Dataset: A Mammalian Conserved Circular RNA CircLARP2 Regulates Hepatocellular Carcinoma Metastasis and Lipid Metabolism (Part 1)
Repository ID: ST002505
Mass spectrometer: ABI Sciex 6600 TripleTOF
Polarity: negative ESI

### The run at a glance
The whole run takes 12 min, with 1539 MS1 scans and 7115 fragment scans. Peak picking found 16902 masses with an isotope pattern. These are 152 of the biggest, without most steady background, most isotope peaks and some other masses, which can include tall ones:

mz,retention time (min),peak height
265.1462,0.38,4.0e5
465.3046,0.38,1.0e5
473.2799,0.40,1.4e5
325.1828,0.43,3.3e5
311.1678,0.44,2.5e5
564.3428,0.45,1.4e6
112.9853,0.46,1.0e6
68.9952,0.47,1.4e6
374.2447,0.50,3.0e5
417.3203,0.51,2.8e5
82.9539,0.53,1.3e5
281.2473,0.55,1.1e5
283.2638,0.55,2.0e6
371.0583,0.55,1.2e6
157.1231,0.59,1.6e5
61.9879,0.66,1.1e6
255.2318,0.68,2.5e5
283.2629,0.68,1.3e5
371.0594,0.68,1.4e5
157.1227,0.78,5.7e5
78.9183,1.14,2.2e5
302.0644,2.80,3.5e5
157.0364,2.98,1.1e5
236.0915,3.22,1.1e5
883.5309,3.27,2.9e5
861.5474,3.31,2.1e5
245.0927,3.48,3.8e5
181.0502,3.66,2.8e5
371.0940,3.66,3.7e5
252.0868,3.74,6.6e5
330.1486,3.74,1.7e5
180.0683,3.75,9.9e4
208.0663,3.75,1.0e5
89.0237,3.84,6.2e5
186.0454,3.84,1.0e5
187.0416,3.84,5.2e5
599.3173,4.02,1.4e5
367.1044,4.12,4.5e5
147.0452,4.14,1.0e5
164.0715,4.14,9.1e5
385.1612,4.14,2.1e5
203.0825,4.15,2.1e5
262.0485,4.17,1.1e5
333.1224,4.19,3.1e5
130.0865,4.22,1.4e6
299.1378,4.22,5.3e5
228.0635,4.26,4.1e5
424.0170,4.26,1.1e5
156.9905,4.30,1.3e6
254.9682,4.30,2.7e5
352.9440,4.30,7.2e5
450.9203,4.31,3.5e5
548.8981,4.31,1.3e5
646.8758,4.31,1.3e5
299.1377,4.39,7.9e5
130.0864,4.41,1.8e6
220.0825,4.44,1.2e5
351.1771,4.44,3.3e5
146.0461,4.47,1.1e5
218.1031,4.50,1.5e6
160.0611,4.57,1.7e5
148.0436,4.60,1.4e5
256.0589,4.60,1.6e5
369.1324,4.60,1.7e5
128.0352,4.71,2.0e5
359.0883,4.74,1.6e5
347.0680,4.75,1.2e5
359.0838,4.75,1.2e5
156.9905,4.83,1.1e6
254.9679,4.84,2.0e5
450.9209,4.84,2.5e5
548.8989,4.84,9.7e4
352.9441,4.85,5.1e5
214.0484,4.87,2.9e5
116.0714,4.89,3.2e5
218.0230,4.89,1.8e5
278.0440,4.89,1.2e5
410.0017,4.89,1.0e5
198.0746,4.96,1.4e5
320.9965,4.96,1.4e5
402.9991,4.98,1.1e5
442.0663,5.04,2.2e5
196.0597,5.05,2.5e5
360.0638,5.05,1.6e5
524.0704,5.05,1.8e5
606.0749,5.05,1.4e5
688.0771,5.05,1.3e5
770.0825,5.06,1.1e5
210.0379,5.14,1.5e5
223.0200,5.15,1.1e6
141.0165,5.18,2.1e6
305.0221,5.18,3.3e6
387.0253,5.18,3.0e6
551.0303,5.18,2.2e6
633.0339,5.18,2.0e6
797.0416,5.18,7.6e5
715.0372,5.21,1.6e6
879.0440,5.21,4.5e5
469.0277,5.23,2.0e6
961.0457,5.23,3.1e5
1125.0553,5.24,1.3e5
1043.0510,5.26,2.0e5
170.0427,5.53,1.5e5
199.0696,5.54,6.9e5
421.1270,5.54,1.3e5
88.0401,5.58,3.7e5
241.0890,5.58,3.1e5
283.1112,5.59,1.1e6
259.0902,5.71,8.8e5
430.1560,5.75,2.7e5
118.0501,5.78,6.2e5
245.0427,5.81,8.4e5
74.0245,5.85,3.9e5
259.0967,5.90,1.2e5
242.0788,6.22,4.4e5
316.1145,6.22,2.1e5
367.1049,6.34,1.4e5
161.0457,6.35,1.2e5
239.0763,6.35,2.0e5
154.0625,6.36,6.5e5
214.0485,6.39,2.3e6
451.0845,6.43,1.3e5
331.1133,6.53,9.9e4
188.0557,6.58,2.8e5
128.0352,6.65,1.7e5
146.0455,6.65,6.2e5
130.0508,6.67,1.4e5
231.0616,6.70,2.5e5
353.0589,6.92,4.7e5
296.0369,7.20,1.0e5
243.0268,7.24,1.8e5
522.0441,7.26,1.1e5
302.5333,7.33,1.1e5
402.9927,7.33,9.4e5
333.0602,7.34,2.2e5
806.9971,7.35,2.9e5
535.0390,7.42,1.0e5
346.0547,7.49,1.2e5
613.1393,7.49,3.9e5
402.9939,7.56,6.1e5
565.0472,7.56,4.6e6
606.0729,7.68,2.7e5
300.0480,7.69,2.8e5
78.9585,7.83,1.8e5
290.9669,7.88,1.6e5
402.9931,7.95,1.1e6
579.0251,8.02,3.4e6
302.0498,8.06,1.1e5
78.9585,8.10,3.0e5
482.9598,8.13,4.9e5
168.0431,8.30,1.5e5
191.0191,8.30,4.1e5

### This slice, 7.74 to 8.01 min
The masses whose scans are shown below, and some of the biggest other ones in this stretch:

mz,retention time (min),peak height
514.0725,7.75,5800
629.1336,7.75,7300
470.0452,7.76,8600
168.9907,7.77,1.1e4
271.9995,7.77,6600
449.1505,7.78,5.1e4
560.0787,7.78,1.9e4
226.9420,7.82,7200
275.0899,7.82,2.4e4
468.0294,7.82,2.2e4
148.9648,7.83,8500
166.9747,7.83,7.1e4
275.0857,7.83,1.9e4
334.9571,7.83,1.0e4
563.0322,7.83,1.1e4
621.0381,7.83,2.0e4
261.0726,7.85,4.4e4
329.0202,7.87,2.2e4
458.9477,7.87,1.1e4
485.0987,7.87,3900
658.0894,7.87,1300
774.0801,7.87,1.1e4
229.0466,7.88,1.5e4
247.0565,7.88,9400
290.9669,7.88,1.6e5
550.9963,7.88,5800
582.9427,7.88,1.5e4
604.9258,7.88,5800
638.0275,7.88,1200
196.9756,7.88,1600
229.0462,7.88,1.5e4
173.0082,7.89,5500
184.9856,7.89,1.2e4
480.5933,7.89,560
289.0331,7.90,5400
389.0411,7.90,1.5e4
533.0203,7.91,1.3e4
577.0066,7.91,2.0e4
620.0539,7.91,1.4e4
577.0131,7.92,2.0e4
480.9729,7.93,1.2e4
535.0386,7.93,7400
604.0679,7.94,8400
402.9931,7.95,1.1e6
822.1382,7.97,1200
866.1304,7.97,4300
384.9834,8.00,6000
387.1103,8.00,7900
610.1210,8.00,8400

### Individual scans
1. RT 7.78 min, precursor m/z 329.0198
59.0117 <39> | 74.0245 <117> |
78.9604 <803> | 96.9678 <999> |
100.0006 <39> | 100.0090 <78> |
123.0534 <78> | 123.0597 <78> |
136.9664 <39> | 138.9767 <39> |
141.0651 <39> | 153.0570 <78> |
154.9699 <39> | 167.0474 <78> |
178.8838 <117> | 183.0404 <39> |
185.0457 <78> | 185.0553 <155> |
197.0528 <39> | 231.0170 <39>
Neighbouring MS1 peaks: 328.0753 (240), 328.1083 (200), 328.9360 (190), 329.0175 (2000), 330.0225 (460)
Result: C8H14N2O8PS-; most likely C8H15N2O8PS as [M-H]-. No structure assigned. Much of the strong signal is not assigned to this ion.

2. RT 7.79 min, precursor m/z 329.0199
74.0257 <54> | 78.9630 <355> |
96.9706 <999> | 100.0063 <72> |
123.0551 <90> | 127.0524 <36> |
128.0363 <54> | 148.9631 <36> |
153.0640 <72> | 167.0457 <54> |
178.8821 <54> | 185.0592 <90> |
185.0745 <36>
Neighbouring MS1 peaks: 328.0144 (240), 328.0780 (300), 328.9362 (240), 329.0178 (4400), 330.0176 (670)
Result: C8H14N2O8PS-; most likely C8H15N2O8PS as [M-H]-. No structure assigned. Class: Carboxylic acids and derivatives.
Candidates for C8H15N2O8PS [M-H]-, with the chance of each:
O=C(O)CNC(=O)C(CS)NC(=O)CCOP(=O)(O)O (in silico) 0.16
none of these 0.84
Fragment ions:
167.0457: C7H7N2O3-
128.0363: C5H6NO3-
123.0551: C6H7N2O-
96.9706: H2O4P-
74.0257: C2H4NO2-

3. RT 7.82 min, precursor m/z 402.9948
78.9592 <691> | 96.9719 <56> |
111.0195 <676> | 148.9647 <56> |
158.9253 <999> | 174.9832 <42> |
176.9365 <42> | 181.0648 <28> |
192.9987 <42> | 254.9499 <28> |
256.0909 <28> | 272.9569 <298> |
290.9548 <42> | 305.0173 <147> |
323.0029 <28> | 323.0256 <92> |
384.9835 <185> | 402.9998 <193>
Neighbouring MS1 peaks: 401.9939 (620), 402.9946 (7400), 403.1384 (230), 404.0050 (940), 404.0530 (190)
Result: Neutral formula C9H14N2O12P2 ([M-H]-); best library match Uridine 5'-diphosphate, SMILES O=c1ccn(C2OC(COP(=O)(O)OP(=O)(O)O)C(O)C2O)c(=O)[nH]1.
Fragment ions:
384.9835: C9H11N2O11P2- (H2O lost)
305.0173: C9H10N2O8P- (*P(=O)(O)OCC1OC(n2ccc(=O)[nH]c2=O)C(O)C1O)
111.0195: C4H3N2O2- (*n1ccc(=O)[nH]c1=O)
78.9592: O3P- metaphosphate

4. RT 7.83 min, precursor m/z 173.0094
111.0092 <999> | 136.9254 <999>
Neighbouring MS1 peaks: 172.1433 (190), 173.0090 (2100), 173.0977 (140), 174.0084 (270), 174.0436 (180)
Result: Best ion formula, uncertain: C6H5O6-. This ion alone may not settle the call.
Fragment ions:
111.0092: C5H3O3- (CH2O3 lost)

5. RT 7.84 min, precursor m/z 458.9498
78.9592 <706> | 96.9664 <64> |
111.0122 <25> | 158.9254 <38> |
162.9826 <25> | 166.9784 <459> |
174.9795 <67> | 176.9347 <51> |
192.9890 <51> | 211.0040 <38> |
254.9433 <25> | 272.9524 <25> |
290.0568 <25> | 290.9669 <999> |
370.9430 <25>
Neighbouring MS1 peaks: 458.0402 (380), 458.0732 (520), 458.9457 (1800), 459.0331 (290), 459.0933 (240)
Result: Likely inorganic or metal-containing ion.

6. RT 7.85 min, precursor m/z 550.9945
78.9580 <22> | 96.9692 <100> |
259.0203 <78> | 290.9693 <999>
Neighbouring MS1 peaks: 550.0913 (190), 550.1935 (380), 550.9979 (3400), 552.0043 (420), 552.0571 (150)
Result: C11H22O19P3-; most likely C11H23O19P3 as [M-H]-. No structure assigned. Class: Organooxygen compounds.
Candidates for C11H23O19P3 [M-H]-, with the chance of each:
O=P(O)(O)OC1OC(COP(=O)(O)OP(=O)(O)OC2OC(CO)C(O)C(O)C2O)C(O)C1O (in silico) 0.04
O=P(O)(O)OC1C(O)C(O)C(O)C(O)C1OP(=O)(O)OC1C(O)C(O)C(O)C1OP(=O)(O)O (in silico) 0.03
O=P(O)(O)OC1C(O)C(O)C(O)C(OP(=O)(O)OC2C(O)C(O)C(O)C2OP(=O)(O)O)C1O (in silico) 0.03
none of these 0.90
Fragment ions:
290.9693: C5H9O10P2-
259.0203: C6H12O9P-
96.9692: H2O4P-

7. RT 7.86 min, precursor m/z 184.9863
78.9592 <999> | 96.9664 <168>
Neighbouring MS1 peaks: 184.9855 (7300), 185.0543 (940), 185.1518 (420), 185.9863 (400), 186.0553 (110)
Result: C3H6O7P-; most likely C3H7O7P as [M-H]-. No structure assigned.
Fragment ions:
78.9592: O3P- (C3H6O4 lost)

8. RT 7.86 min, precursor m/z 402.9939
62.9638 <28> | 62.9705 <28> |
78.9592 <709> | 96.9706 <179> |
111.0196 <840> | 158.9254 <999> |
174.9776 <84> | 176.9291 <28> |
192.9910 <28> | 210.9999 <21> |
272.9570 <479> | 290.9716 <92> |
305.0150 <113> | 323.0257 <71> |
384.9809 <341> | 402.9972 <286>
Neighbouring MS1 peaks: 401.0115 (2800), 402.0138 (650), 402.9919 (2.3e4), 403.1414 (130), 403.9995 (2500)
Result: C9H14N2O12P2, seen as [M-H]-. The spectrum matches Uridine 5'-diphosphate, O=c1ccn(C2OC(COP(=O)(O)OP(=O)(O)O)C(O)C2O)c(=O)[nH]1 (MSI level 2).
Fragment ions:
402.9972: C9H13N2O12P2- precursor
192.9910: C5H6O6P-
111.0196: C4H3N2O2- (*n1ccc(=O)[nH]c1=O)
96.9706: H2O4P- dihydrogen phosphate
78.9592: O3P- metaphosphate

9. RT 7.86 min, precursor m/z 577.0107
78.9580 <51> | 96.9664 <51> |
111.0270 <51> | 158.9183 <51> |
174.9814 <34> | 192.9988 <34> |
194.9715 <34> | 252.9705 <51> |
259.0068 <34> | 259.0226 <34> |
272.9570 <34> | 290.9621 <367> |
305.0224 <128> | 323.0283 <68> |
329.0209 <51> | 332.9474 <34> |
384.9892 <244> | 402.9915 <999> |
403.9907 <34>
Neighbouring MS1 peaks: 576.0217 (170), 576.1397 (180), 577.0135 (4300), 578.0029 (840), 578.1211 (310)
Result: C15H19N2O18P2-; most likely C15H20N2O18P2 as [M-H]-. No structure assigned. Class: Pyrimidine nucleotides.
Candidates for C15H20N2O18P2 [M-H]-, with the chance of each:
O=C(O)C1OC(OP(=O)(O)OP(=O)(O)OCC2OC(n3ccc(=O)[nH]c3=O)C(O)C2O)C(O)C(O)C1=O (in silico) 0.15
none of these 0.85
Fragment ions:
305.0224: C14H10O6P-
78.9580: O3P-

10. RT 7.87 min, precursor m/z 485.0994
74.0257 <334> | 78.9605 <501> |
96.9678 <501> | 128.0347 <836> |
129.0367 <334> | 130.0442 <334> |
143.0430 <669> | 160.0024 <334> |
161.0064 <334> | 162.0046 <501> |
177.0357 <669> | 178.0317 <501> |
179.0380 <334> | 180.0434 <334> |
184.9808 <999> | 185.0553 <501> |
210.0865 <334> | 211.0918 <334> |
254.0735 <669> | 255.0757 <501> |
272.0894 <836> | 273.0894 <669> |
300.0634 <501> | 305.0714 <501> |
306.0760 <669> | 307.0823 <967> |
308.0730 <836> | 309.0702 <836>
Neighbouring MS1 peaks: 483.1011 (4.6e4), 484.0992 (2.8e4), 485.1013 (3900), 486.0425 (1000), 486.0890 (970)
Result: Precursor loses C6H8O6 to 309.0702. Fragments with one fitting formula: 74.0257 C2H4NO2-. Commonly read as 74.0257 (glycinate), though other structures fit. Formula: undetermined. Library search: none.

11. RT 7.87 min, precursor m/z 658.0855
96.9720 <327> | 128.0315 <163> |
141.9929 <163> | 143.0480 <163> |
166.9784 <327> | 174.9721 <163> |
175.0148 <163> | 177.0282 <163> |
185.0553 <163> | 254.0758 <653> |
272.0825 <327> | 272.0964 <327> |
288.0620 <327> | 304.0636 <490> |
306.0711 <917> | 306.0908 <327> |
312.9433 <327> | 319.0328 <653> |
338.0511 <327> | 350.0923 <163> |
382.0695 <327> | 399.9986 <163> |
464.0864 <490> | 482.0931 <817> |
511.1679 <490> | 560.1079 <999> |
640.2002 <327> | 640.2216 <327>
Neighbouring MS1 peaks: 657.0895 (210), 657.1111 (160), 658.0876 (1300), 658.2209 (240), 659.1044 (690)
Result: Precursor loses H3PO4 to 560.1079. Formula: undetermined. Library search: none.

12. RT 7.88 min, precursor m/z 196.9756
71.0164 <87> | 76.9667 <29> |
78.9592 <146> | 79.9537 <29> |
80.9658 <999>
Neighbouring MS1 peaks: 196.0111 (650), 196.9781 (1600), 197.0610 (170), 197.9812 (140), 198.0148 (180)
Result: C4H5O7S-; most likely C4H6O7S as [M-H]-. No structure assigned.
Candidates for C4H6O7S [M-H]-, with the chance of each:
Sulfosuccinic acid, O=C(O)CC(C(=O)O)S(=O)(=O)O 0.47
none of these 0.53
Fragment ions:
80.9658: HO3S- (C4H4O4 lost)

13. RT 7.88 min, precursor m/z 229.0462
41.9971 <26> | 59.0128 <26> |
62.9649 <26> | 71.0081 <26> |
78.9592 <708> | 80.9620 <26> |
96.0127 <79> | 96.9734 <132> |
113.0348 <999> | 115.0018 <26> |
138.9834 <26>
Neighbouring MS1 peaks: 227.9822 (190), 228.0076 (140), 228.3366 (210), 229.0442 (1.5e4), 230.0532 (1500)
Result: Composition C8H9N2O6-; not identified further. May be an in-source fragment.
Fragment ions:
113.0348: C4H5N2O2- (C4H4O4 lost)

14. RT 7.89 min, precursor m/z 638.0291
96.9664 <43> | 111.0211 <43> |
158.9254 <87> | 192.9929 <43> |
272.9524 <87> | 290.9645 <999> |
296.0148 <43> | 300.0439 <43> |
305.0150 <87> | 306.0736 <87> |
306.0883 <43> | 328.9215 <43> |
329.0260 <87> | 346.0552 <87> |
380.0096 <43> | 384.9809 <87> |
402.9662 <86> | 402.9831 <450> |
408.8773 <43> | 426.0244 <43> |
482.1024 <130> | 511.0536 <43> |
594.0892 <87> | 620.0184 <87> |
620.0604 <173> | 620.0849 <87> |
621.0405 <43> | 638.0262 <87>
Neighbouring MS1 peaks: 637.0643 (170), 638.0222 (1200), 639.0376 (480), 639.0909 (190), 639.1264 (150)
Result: C15H23N5O17P3-; most likely C15H24N5O17P3 as [M-H]-. No structure assigned. Class: Purine nucleotides.
Candidates for C15H24N5O17P3 [M-H]-, with the chance of each:
ADP-ribose 1''-phosphate, Nc1ncnc2c1ncn2C1OC(COP(=O)(O)OP(=O)(O)OCC2OC(OP(=O)(O)O)C(O)C2O)C(O)C1O 0.21
Nc1ncnc2c1ncn2C1OC(COP(=O)(O)OP(=O)(O)OP(=O)(O)OCC2OC(O)C(O)C2O)C(O)C1O 0.11
ADP-ribose 2'-phosphate, Nc1ncnc2c1ncn2C1OC(COP(=O)(O)OP(=O)(O)OC2OC(CO)C(O)C2O)C(O)C1OP(=O)(O)O 0.08
Nc1ncnc2c1ncn2C1OC(COP(=O)(O)OP(=O)(O)OCC2OC(O)C(OP(=O)(O)O)C2O)C(O)C1O 0.07
Nc1ncnc2c1ncn2C1OC(COP(=O)(O)OP(=O)(O)OCC2OC(O)C(O)C2O)C(O)C1OP(=O)(O)O 0.03
none of these 0.50
Fragment ions:
638.0262: C15H23N5O17P3- precursor
620.0184: C15H21N5O16P3- (H2O lost)
408.8773: C6H4O15P3-

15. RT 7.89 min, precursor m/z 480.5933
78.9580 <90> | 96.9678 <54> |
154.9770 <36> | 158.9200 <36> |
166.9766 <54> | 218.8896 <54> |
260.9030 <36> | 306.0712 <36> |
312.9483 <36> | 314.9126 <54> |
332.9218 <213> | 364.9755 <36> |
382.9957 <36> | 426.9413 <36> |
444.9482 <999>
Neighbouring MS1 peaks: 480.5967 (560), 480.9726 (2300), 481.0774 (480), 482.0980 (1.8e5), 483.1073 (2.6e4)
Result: Likely inorganic or metal-containing ion. The spectrum may be mixed.

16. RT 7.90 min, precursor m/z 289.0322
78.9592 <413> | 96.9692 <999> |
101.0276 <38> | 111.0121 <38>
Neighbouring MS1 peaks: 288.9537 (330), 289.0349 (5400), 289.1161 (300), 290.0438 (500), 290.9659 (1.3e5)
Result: Composition C7H14O10P-; not identified further.
Fragment ions:
96.9692: H2O4P- (C7H12O6 lost)
78.9592: O3P-

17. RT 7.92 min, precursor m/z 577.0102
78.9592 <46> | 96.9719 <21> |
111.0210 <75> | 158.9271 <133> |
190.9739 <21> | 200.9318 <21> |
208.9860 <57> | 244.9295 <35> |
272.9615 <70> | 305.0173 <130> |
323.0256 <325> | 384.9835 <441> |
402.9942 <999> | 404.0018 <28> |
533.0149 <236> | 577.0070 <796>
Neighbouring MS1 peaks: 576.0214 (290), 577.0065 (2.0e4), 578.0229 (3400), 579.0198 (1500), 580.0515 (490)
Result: C15H19N2O18P2-; most likely C15H20N2O18P2 as [M-H]-. No structure assigned. Class: Pyrimidine nucleotides.
Candidates for C15H20N2O18P2 [M-H]-, with the chance of each:
O=C(O)C1OC(OP(=O)(O)OP(=O)(O)OCC2OC(n3ccc(=O)[nH]c3=O)C(O)C2O)C(O)C(O)C1=O (in silico) 0.15
none of these 0.85
Fragment ions:
577.0070: C15H19N2O18P2- precursor
208.9860: C5H6O7P-
78.9592: O3P-

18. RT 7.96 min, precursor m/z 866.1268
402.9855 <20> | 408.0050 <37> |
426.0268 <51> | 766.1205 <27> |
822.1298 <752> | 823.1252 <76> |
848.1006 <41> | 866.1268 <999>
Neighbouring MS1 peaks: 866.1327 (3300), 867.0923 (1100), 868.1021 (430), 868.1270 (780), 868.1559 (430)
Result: [M-H]- of C25H40N7O19P3S. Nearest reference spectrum Methylmalonyl-CoA, CC(C(=O)O)C(=O)SCCNC(=O)CCNC(=O)C(O)C(C)(C)COP(=O)(O)OP(=O)(O)OCC1OC(n2cnc3c(N)ncnc32)C(O)C1OP(=O)(O)O; the fit is partial, so an isomer is as likely.
Fragment ions:
866.1268: C25H39N7O19P3S- precursor
822.1298: C24H39N7O17P3S- (CO2 lost)

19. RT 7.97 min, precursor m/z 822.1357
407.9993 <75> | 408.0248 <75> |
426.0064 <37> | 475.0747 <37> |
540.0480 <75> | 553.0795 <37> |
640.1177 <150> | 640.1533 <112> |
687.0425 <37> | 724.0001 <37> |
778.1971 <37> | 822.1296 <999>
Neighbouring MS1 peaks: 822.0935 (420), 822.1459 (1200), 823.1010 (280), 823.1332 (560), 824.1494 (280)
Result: Best ion formula, uncertain: C24H39N7O17P3S-.

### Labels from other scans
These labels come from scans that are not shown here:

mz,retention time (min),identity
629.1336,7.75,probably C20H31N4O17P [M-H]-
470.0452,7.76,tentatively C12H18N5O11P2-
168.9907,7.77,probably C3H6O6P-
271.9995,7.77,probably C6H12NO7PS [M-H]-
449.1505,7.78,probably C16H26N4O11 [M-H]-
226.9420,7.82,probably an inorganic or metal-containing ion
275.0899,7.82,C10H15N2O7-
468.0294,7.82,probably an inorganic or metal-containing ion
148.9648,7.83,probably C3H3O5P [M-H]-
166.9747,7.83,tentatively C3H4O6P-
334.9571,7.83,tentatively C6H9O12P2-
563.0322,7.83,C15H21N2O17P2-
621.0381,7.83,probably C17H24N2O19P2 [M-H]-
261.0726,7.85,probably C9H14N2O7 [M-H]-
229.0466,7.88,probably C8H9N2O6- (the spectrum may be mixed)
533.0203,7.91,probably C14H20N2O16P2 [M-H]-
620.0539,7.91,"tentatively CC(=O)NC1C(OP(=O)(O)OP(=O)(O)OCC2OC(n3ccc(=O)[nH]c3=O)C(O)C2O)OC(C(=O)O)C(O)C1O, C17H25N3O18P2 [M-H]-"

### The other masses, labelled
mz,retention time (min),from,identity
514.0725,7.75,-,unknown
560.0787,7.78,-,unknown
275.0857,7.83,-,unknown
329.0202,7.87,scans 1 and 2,probably C8H15N2O8PS [M-H]- (the spectrum may be mixed)
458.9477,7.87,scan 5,probably an inorganic or metal-containing ion
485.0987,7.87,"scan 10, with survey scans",probably an isotope peak of 482.0980
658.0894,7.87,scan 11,unknown
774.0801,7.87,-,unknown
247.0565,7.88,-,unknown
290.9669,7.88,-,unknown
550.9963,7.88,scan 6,probably C11H23O19P3 [M-H]-
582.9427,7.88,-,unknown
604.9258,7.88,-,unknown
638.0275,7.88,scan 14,probably C15H24N5O17P3 [M-H]-
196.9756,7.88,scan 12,probably C4H6O7S [M-H]-
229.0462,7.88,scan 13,probably C8H9N2O6-
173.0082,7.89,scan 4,tentatively C6H5O6-
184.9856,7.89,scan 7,probably C3H7O7P [M-H]-
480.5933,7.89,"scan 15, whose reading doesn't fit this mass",unknown
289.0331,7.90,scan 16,C7H14O10P-
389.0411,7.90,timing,probably [M+CH3COO]- of the molecule that gives 329.0202 (C8H15N2O8PS)
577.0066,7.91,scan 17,probably C15H20N2O18P2 [M-H]-
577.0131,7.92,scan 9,probably C15H20N2O18P2 [M-H]-
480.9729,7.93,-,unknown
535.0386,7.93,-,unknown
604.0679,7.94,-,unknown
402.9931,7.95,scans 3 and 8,"putatively Uridine 5'-diphosphate, C9H14N2O12P2 [M-H]-"
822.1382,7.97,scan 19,tentatively C24H39N7O17P3S-
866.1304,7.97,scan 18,"tentatively Methylmalonyl-CoA or an isomer, C25H40N7O19P3S [M-H]-"
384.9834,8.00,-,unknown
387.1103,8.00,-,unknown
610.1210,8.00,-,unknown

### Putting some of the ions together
- At 7.87 min, 2 masses probably come from one molecule, C8H15N2O8PS: 329.0202 [M-H]- and 389.0411 [M+CH3COO]-.